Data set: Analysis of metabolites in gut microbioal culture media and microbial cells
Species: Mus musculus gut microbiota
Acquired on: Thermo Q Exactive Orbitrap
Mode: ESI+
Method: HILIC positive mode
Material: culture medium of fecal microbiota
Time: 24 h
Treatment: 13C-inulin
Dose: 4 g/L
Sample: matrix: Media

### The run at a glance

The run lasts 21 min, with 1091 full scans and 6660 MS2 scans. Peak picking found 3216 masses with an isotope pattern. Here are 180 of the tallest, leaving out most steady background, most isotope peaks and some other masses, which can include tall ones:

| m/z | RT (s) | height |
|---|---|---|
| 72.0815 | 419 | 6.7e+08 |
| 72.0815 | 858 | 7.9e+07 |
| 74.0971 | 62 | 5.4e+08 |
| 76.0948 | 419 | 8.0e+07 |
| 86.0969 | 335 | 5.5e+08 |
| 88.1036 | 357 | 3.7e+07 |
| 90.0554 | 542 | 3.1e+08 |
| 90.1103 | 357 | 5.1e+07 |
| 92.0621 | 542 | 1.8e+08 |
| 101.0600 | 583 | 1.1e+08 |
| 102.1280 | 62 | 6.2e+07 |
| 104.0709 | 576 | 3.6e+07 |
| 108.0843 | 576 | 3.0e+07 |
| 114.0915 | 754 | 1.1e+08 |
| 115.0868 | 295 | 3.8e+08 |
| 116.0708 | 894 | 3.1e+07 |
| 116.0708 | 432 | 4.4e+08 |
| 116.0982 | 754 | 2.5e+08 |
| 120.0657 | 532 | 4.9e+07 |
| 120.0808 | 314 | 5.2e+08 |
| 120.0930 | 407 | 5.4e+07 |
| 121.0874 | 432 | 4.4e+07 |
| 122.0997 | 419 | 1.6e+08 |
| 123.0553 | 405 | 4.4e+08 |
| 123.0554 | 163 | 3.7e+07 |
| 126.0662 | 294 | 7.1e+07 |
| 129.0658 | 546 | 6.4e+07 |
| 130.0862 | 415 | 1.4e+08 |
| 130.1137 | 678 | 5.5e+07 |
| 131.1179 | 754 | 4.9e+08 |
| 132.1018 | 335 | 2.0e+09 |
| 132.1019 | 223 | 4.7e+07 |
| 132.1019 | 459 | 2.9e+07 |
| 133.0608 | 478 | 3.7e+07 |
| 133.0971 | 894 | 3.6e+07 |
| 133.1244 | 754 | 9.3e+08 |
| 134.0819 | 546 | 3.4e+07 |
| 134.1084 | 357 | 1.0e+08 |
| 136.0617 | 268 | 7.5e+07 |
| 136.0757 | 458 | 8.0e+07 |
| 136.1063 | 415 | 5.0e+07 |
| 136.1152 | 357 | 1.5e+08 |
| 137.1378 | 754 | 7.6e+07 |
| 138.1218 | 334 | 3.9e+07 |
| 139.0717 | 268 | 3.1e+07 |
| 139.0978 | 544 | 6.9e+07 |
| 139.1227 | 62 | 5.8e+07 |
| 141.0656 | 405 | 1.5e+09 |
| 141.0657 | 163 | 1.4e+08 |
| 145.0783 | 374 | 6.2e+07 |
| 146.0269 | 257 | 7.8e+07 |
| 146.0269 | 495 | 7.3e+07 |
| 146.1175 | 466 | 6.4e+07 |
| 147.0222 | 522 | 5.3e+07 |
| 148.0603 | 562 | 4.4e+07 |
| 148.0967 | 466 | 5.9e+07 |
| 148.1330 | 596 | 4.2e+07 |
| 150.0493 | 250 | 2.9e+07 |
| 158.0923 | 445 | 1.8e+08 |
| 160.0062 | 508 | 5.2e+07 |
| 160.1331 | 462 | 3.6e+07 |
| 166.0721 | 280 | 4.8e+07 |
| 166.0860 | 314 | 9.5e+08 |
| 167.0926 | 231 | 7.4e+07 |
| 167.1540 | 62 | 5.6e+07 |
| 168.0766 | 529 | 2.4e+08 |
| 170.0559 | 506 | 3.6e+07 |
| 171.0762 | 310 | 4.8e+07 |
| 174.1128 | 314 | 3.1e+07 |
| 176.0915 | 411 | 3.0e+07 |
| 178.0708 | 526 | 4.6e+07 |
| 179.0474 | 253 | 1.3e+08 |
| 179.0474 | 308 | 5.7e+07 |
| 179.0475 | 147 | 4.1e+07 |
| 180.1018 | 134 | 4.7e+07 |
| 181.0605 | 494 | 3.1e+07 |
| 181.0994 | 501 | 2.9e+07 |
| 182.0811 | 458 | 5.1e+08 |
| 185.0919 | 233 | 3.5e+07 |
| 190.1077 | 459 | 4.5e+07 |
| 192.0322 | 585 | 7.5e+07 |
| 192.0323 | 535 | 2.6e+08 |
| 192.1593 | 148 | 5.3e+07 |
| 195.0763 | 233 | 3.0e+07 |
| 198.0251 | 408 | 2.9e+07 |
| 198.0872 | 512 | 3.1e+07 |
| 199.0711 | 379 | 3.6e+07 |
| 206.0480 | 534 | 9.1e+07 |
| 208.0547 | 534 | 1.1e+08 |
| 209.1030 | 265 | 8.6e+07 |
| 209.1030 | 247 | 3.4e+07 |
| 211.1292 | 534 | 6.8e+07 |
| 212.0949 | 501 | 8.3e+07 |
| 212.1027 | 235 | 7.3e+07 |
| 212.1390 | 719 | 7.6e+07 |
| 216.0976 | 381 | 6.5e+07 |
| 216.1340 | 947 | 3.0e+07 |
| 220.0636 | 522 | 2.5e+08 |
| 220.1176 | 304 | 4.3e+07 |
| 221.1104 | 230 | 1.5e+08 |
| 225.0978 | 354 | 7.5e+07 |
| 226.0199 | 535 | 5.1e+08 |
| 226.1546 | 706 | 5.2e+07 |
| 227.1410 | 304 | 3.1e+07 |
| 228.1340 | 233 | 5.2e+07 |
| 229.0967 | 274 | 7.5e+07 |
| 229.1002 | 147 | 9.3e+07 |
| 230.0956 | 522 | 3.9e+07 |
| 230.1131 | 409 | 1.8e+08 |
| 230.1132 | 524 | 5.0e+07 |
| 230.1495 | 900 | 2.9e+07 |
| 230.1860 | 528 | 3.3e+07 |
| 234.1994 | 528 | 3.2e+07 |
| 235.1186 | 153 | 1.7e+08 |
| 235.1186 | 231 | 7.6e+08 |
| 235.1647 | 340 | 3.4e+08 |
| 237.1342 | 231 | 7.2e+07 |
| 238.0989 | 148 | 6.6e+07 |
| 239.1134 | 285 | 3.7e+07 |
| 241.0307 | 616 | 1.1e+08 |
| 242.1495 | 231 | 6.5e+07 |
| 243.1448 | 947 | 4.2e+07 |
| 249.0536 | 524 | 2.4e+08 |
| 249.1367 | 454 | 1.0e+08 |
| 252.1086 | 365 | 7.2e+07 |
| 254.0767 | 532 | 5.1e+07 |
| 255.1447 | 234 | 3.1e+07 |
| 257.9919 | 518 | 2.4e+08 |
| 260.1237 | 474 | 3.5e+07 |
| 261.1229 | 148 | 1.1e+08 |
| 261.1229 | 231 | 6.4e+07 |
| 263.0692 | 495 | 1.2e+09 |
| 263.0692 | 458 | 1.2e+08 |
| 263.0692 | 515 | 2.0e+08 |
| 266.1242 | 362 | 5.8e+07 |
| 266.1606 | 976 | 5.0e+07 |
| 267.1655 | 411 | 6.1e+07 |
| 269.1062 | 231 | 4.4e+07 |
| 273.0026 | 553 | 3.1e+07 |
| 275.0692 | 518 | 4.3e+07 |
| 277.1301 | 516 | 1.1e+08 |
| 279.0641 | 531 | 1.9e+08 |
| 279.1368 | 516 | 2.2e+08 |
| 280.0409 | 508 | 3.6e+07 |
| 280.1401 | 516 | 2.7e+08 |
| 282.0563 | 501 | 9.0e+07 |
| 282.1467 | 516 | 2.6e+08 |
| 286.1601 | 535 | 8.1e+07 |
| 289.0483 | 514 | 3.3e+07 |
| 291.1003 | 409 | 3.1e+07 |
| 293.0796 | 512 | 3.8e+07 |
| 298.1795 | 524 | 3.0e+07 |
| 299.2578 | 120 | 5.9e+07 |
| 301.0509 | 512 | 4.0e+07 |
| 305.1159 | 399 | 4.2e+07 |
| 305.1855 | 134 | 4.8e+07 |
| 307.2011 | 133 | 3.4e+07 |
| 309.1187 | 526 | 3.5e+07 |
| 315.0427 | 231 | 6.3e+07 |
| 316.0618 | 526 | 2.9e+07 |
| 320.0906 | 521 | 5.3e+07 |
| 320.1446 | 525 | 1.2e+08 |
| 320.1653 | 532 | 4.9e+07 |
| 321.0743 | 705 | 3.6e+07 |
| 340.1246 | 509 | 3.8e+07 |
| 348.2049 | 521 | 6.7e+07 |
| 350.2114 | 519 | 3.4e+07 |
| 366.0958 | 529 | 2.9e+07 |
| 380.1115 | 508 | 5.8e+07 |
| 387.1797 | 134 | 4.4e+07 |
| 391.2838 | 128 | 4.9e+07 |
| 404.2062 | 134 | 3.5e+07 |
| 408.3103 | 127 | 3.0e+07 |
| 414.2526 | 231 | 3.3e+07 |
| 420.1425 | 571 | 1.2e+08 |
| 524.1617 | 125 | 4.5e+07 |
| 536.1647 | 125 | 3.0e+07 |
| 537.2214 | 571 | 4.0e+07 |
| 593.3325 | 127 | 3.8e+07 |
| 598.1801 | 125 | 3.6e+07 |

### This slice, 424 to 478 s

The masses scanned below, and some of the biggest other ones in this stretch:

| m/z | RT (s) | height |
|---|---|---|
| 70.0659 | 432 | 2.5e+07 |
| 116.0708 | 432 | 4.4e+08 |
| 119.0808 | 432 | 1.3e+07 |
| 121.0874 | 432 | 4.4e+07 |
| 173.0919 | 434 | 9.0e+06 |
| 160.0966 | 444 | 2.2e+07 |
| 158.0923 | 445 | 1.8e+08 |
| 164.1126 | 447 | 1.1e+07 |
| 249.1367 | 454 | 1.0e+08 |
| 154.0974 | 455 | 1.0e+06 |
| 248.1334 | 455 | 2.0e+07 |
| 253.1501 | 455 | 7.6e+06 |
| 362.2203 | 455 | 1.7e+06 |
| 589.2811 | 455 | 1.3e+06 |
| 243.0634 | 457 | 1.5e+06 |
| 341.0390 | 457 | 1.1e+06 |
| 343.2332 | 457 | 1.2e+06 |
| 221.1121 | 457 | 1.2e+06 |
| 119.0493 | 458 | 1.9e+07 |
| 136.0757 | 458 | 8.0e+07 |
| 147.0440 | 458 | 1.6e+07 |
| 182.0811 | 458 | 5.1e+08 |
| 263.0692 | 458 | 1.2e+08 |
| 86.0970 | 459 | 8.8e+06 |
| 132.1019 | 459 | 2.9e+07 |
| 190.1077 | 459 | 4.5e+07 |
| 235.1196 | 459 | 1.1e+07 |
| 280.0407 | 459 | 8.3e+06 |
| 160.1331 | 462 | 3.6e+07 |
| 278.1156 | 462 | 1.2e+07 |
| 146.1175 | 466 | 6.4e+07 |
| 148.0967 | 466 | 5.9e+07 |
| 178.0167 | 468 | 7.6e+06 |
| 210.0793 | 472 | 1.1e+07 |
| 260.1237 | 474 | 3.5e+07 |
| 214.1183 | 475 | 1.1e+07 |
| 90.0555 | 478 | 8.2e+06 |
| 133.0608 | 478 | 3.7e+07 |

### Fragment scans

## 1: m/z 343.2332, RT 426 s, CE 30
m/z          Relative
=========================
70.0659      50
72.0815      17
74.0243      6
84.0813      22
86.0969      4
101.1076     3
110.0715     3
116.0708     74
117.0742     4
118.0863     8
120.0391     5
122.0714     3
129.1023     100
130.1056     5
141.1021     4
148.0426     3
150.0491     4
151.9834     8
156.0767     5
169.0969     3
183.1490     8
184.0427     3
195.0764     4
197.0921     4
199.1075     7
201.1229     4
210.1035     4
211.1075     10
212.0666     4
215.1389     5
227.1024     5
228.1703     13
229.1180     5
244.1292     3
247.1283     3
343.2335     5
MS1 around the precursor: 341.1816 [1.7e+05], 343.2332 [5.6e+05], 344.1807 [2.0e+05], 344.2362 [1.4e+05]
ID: [M+H]+ of C16H30N4O4; a weak lead is Lys-Val-Pro, CC(C)C(NC(=O)C(N)CCCCN)C(=O)N1CCCC1C(=O)O or something close to it. Likely class: Carboxylic acids and derivatives.
Assigned peaks: 343.2335 precursor; 229.1180 C10H17N2O4+; 228.1703 C11H22N3O2+; 227.1024 C10H15N2O4+; 215.1389 C10H19N2O3+; 211.1075 C10H15N2O3+; 201.1229 C9H17N2O3+; 199.1075 C9H15N2O3+; 183.1490 C10H19N2O+; 156.0767 C6H10N3O2+; 129.1023 C6H13N2O+; 118.0863 C5H12NO2+; 116.0708 C5H10NO2+; 84.0813 C5H10N+; 74.0243 C2H4NO2+; 72.0815 C4H10N+; 70.0659 C4H8N+

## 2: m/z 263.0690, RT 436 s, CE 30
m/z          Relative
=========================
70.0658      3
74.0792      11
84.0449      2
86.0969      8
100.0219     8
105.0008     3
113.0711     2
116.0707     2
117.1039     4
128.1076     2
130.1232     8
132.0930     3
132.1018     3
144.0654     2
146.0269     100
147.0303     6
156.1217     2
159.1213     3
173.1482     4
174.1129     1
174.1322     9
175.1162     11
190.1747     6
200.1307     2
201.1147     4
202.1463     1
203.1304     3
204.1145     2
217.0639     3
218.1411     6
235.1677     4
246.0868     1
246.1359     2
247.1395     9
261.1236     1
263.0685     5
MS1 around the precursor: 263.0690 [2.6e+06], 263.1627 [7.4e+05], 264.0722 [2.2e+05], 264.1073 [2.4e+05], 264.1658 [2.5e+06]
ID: Small ions: 86.0969 C5H12N+. Ranked ion formulas (unconfirmed): C9H15N2O5S+ 0.36. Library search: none.

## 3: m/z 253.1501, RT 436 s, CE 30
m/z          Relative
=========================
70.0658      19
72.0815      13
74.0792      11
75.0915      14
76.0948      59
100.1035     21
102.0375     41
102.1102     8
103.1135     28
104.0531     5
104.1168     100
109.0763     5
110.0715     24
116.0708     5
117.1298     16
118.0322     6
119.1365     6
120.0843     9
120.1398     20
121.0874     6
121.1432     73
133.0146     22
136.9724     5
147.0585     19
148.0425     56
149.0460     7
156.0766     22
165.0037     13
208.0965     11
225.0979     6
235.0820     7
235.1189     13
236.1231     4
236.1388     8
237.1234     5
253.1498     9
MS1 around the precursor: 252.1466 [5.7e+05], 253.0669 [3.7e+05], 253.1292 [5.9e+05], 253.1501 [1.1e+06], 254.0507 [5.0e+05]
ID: Small ions: 116.0708 C5H10NO2+, 110.0715 C5H8N3+, 75.0915 C3H11N2+, 72.0815 C4H10N+, 70.0658 C4H8N+. Possible markers: 110.0715 (histidine immonium), 70.0658 (proline immonium). Formula: undetermined. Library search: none. The spectrum may be mixed.

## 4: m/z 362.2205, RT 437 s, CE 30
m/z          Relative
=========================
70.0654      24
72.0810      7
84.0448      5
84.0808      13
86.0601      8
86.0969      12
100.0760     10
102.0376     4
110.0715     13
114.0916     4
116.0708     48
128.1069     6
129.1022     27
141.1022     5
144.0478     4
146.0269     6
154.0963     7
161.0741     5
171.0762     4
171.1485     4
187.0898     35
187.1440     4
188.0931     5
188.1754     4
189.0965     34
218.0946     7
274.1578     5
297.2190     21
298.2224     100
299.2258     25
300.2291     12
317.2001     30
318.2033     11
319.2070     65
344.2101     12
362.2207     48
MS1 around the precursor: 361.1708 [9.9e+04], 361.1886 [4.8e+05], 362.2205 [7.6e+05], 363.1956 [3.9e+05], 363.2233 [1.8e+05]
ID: Precursor loses H2O to 344.2101, CH3NO to 317.2001. Small ions: 129.1022 C6H13N2O+, 128.1069 C7H14NO+, 116.0708 C5H10NO2+, 110.0715 C5H8N3+, 100.0760 C5H10NO+, 86.0969 C5H12N+, 86.0601 C4H8NO+, 84.0808 C5H10N+, 72.0810 C4H10N+, 70.0654 C4H8N+. Possible markers: 70.0654 (proline immonium). Formula: undetermined. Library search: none.

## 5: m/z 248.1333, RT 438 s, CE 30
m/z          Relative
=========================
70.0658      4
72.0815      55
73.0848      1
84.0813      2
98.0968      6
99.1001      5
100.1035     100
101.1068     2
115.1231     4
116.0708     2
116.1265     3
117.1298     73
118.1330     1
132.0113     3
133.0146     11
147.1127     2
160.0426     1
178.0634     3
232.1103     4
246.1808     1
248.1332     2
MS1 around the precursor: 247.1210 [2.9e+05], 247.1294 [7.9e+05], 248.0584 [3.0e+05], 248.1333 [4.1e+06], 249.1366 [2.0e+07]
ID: Small ions: 98.0968 C6H12N+, 72.0815 C4H10N+. Formula: undetermined. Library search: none.

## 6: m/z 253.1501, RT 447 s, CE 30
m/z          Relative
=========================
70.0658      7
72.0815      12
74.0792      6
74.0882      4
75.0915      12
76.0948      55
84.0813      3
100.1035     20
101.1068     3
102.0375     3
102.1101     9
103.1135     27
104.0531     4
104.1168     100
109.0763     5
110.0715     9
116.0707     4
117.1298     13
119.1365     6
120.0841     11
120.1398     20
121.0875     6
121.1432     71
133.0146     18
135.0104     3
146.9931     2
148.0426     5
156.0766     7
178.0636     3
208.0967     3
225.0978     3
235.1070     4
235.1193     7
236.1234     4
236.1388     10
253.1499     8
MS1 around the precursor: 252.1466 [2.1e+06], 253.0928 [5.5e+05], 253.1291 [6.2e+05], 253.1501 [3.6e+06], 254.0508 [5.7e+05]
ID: Small ions: 110.0715 C5H8N3+, 75.0915 C3H11N2+, 72.0815 C4H10N+, 70.0658 C4H8N+. Formula: undetermined. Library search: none.

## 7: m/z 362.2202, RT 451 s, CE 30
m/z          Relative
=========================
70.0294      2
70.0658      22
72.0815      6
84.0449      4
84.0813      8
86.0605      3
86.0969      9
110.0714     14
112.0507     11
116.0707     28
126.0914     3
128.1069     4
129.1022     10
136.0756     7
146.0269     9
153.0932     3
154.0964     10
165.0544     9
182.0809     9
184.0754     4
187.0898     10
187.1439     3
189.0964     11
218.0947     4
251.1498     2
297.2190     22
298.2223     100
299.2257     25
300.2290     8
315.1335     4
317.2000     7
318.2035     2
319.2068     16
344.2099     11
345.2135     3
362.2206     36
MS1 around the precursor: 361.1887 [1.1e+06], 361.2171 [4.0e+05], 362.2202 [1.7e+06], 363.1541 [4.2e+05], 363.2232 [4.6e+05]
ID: Precursor loses H2O to 344.2099. Small ions: 136.0756 C8H10NO+, 129.1022 C6H13N2O+, 116.0707 C5H10NO2+, 112.0507 C4H6N3O+, 110.0714 C5H8N3+, 86.0969 C5H12N+, 84.0813 C5H10N+, 72.0815 C4H10N+, 70.0658 C4H8N+. Possible markers: 70.0658 (proline immonium). Formula: undetermined. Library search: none.

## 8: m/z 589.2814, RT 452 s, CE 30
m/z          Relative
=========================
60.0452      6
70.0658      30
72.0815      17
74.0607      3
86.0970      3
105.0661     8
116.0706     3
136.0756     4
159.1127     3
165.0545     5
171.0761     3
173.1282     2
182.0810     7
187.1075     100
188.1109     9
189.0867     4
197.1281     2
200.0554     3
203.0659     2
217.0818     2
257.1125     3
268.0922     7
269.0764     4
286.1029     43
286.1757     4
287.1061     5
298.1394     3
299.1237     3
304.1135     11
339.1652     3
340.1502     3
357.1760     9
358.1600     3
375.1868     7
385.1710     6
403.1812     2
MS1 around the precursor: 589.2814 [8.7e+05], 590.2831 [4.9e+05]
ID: Ion C24H41N6O11+, likely [M+H]+ of C24H40N6O11; structure open.
Assigned peaks: 286.1029 C11H16N3O6+; 187.1075 C8H15N2O3+; 182.0810 C9H12NO3+; 165.0545 C9H9O3+; 136.0756 C8H10NO+; 105.0661 C3H9N2O2+; 72.0815 C4H10N+; 70.0658 C4H8N+; 60.0452 C2H6NO+

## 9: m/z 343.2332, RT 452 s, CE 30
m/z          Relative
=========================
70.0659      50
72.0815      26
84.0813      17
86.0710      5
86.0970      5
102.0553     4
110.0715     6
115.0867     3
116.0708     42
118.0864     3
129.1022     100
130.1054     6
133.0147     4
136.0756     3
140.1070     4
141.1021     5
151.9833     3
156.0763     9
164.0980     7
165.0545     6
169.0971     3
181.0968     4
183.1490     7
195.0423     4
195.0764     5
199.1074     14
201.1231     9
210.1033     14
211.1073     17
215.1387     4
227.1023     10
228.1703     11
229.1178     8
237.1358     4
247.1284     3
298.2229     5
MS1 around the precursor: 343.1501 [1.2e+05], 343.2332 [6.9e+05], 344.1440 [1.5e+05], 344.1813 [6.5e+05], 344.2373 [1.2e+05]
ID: [M+H]+ of C16H30N4O4; a weak lead is Lys-Val-Pro, CC(C)C(NC(=O)C(N)CCCCN)C(=O)N1CCCC1C(=O)O or something close to it.
Assigned peaks: 229.1178 C10H17N2O4+; 228.1703 C11H22N3O2+; 227.1023 C10H15N2O4+; 215.1387 C10H19N2O3+; 211.1073 C10H15N2O3+; 201.1231 C9H17N2O3+; 199.1074 C9H15N2O3+; 183.1490 C10H19N2O+; 165.0545 C9H9O3+; 156.0763 C6H10N3O2+; 141.1021 C7H13N2O+; 129.1022 C6H13N2O+; 116.0708 C5H10NO2+; 110.0715 C5H8N3+; 102.0553 C4H8NO2+; 86.0970 C5H12N+; 86.0710 C3H8N3+; 84.0813 C5H10N+; 72.0815 C4H10N+; 70.0659 C4H8N+

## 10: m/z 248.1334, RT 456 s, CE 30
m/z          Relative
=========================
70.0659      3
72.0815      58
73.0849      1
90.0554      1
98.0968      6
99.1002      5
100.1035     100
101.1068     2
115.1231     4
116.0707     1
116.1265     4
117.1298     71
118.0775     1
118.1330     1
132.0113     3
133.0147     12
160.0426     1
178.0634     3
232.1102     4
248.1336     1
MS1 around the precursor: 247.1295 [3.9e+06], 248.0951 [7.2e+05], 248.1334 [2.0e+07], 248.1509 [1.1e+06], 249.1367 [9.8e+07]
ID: Small ions: 98.0968 C6H12N+, 72.0815 C4H10N+. Formula: undetermined. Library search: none.

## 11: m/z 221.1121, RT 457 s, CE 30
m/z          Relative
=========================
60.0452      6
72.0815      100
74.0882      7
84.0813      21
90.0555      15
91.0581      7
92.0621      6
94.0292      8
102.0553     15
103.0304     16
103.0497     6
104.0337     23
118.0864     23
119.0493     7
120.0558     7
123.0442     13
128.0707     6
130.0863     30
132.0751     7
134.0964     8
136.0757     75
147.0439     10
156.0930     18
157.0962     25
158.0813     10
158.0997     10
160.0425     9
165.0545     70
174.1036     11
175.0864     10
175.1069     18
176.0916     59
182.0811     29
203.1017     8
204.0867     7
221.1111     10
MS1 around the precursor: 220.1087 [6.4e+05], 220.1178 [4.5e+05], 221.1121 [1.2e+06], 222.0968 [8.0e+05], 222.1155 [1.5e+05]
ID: Tentative composition C8H17N2O5+. Another ion of the same compound would help confirm this.
Assigned peaks: 221.1111 precursor; 204.0867 C8H14NO5+ (loss of NH3); 176.0916 C7H14NO4+ (loss of CH3NO); 158.0813 C7H12NO3+ (loss of CH5NO2); 130.0863 C6H12NO2+ (loss of C2H5NO3); 128.0707 C6H10NO2+ (loss of C2H7NO3); 123.0442 C7H7O2+; 118.0864 C5H12NO2+; 104.0337 C3H6NO3+; 103.0497 C3H7N2O2+; 102.0553 C4H8NO2+; 94.0292 C5H4NO+; 90.0555 C3H8NO2+; 84.0813 C5H10N+; 72.0815 C4H10N+; 60.0452 C2H6NO+

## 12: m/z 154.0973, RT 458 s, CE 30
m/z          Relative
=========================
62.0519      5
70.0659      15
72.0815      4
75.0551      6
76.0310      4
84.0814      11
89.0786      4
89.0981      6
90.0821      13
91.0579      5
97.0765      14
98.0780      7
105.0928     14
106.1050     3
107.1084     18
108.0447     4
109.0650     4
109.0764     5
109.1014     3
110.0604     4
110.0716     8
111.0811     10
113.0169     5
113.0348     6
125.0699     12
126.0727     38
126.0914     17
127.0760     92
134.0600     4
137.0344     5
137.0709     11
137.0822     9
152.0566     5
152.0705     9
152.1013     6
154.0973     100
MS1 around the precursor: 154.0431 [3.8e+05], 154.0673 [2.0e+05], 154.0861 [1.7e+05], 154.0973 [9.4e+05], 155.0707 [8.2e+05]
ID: Ion C7H12N3O+, likely [M+H]+ of C7H11N3O; structure open.

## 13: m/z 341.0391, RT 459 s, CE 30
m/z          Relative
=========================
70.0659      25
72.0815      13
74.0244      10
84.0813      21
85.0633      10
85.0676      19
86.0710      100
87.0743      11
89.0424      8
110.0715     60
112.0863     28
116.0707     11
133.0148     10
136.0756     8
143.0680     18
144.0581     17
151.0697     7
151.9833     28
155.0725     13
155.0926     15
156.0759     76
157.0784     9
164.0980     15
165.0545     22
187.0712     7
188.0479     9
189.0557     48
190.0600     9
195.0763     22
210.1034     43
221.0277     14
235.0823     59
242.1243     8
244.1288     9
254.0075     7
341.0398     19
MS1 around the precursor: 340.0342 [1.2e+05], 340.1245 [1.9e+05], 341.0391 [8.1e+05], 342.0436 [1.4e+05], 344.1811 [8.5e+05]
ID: Small ions: 155.0926 C6H11N4O+, 136.0756 C8H10NO+, 116.0707 C5H10NO2+, 110.0715 C5H8N3+, 86.0710 C3H8N3+, 84.0813 C5H10N+, 74.0244 C2H4NO2+, 72.0815 C4H10N+. Possible markers: 110.0715 (histidine immonium), 84.0813 (lysine or pipecolate immonium). Formula: undetermined. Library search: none.

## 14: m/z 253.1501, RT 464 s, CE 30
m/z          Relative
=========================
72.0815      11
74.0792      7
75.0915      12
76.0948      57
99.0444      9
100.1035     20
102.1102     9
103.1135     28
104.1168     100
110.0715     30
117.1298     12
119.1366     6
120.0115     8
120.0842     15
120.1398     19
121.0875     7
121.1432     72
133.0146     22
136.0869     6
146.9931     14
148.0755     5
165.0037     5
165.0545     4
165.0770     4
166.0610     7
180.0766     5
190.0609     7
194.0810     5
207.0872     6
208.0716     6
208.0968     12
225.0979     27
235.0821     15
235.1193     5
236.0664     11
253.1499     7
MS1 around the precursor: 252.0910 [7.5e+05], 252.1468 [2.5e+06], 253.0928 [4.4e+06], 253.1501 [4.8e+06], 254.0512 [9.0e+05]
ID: Small ions: 110.0715 C5H8N3+, 75.0915 C3H11N2+, 72.0815 C4H10N+. Possible markers: 110.0715 (histidine immonium). Formula: undetermined. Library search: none.

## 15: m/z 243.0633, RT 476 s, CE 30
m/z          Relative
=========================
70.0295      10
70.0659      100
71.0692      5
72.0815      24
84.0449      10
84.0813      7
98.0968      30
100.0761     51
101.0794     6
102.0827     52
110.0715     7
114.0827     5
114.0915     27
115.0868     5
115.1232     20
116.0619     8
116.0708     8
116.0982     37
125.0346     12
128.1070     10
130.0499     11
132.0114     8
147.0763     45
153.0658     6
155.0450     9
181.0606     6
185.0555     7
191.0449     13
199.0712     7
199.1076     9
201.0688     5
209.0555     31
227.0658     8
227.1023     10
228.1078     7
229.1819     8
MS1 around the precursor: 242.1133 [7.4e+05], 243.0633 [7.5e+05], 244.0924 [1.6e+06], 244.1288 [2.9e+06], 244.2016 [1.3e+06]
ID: Small ions: 153.0658 C7H9N2O2+, 147.0763 C5H11N2O3+, 125.0346 C5H5N2O2+, 116.0708 C5H10NO2+, 115.0868 C5H11N2O+, 114.0915 C6H12NO+, 110.0715 C5H8N3+, 100.0761 C5H10NO+, 98.0968 C6H12N+, 84.0813 C5H10N+, 84.0449 C4H6NO+, 72.0815 C4H10N+, 70.0659 C4H8N+. Possible markers: 70.0659 (proline immonium). Formula: undetermined. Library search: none.

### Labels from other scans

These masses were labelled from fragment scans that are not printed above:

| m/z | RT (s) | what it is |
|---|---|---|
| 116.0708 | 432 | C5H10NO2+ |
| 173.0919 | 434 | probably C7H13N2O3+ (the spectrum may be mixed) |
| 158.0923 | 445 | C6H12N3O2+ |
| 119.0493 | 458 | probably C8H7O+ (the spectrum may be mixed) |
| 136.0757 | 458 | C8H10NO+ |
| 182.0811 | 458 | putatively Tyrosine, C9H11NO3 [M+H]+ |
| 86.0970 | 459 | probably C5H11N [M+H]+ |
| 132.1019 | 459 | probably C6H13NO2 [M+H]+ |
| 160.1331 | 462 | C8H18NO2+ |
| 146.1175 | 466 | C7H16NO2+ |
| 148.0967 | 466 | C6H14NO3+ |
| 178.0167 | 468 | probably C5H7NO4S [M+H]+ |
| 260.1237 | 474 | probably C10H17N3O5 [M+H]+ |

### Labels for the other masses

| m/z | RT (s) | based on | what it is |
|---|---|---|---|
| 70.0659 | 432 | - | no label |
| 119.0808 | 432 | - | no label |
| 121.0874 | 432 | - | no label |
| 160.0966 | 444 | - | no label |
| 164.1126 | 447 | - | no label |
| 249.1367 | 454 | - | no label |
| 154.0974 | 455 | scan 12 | probably C7H11N3O [M+H]+ |
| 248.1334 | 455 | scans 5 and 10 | no label |
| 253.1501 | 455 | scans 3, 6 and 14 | no label |
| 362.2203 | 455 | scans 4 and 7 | no label |
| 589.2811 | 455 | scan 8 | probably C24H40N6O11 [M+H]+ |
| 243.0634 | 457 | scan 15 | no label |
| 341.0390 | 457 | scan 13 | no label |
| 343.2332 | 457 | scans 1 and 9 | tentatively Lys-Val-Pro or an isomer, C16H30N4O4 [M+H]+ |
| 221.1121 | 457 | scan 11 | tentatively C8H17N2O5+ |
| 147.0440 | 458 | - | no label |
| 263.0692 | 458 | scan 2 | no label |
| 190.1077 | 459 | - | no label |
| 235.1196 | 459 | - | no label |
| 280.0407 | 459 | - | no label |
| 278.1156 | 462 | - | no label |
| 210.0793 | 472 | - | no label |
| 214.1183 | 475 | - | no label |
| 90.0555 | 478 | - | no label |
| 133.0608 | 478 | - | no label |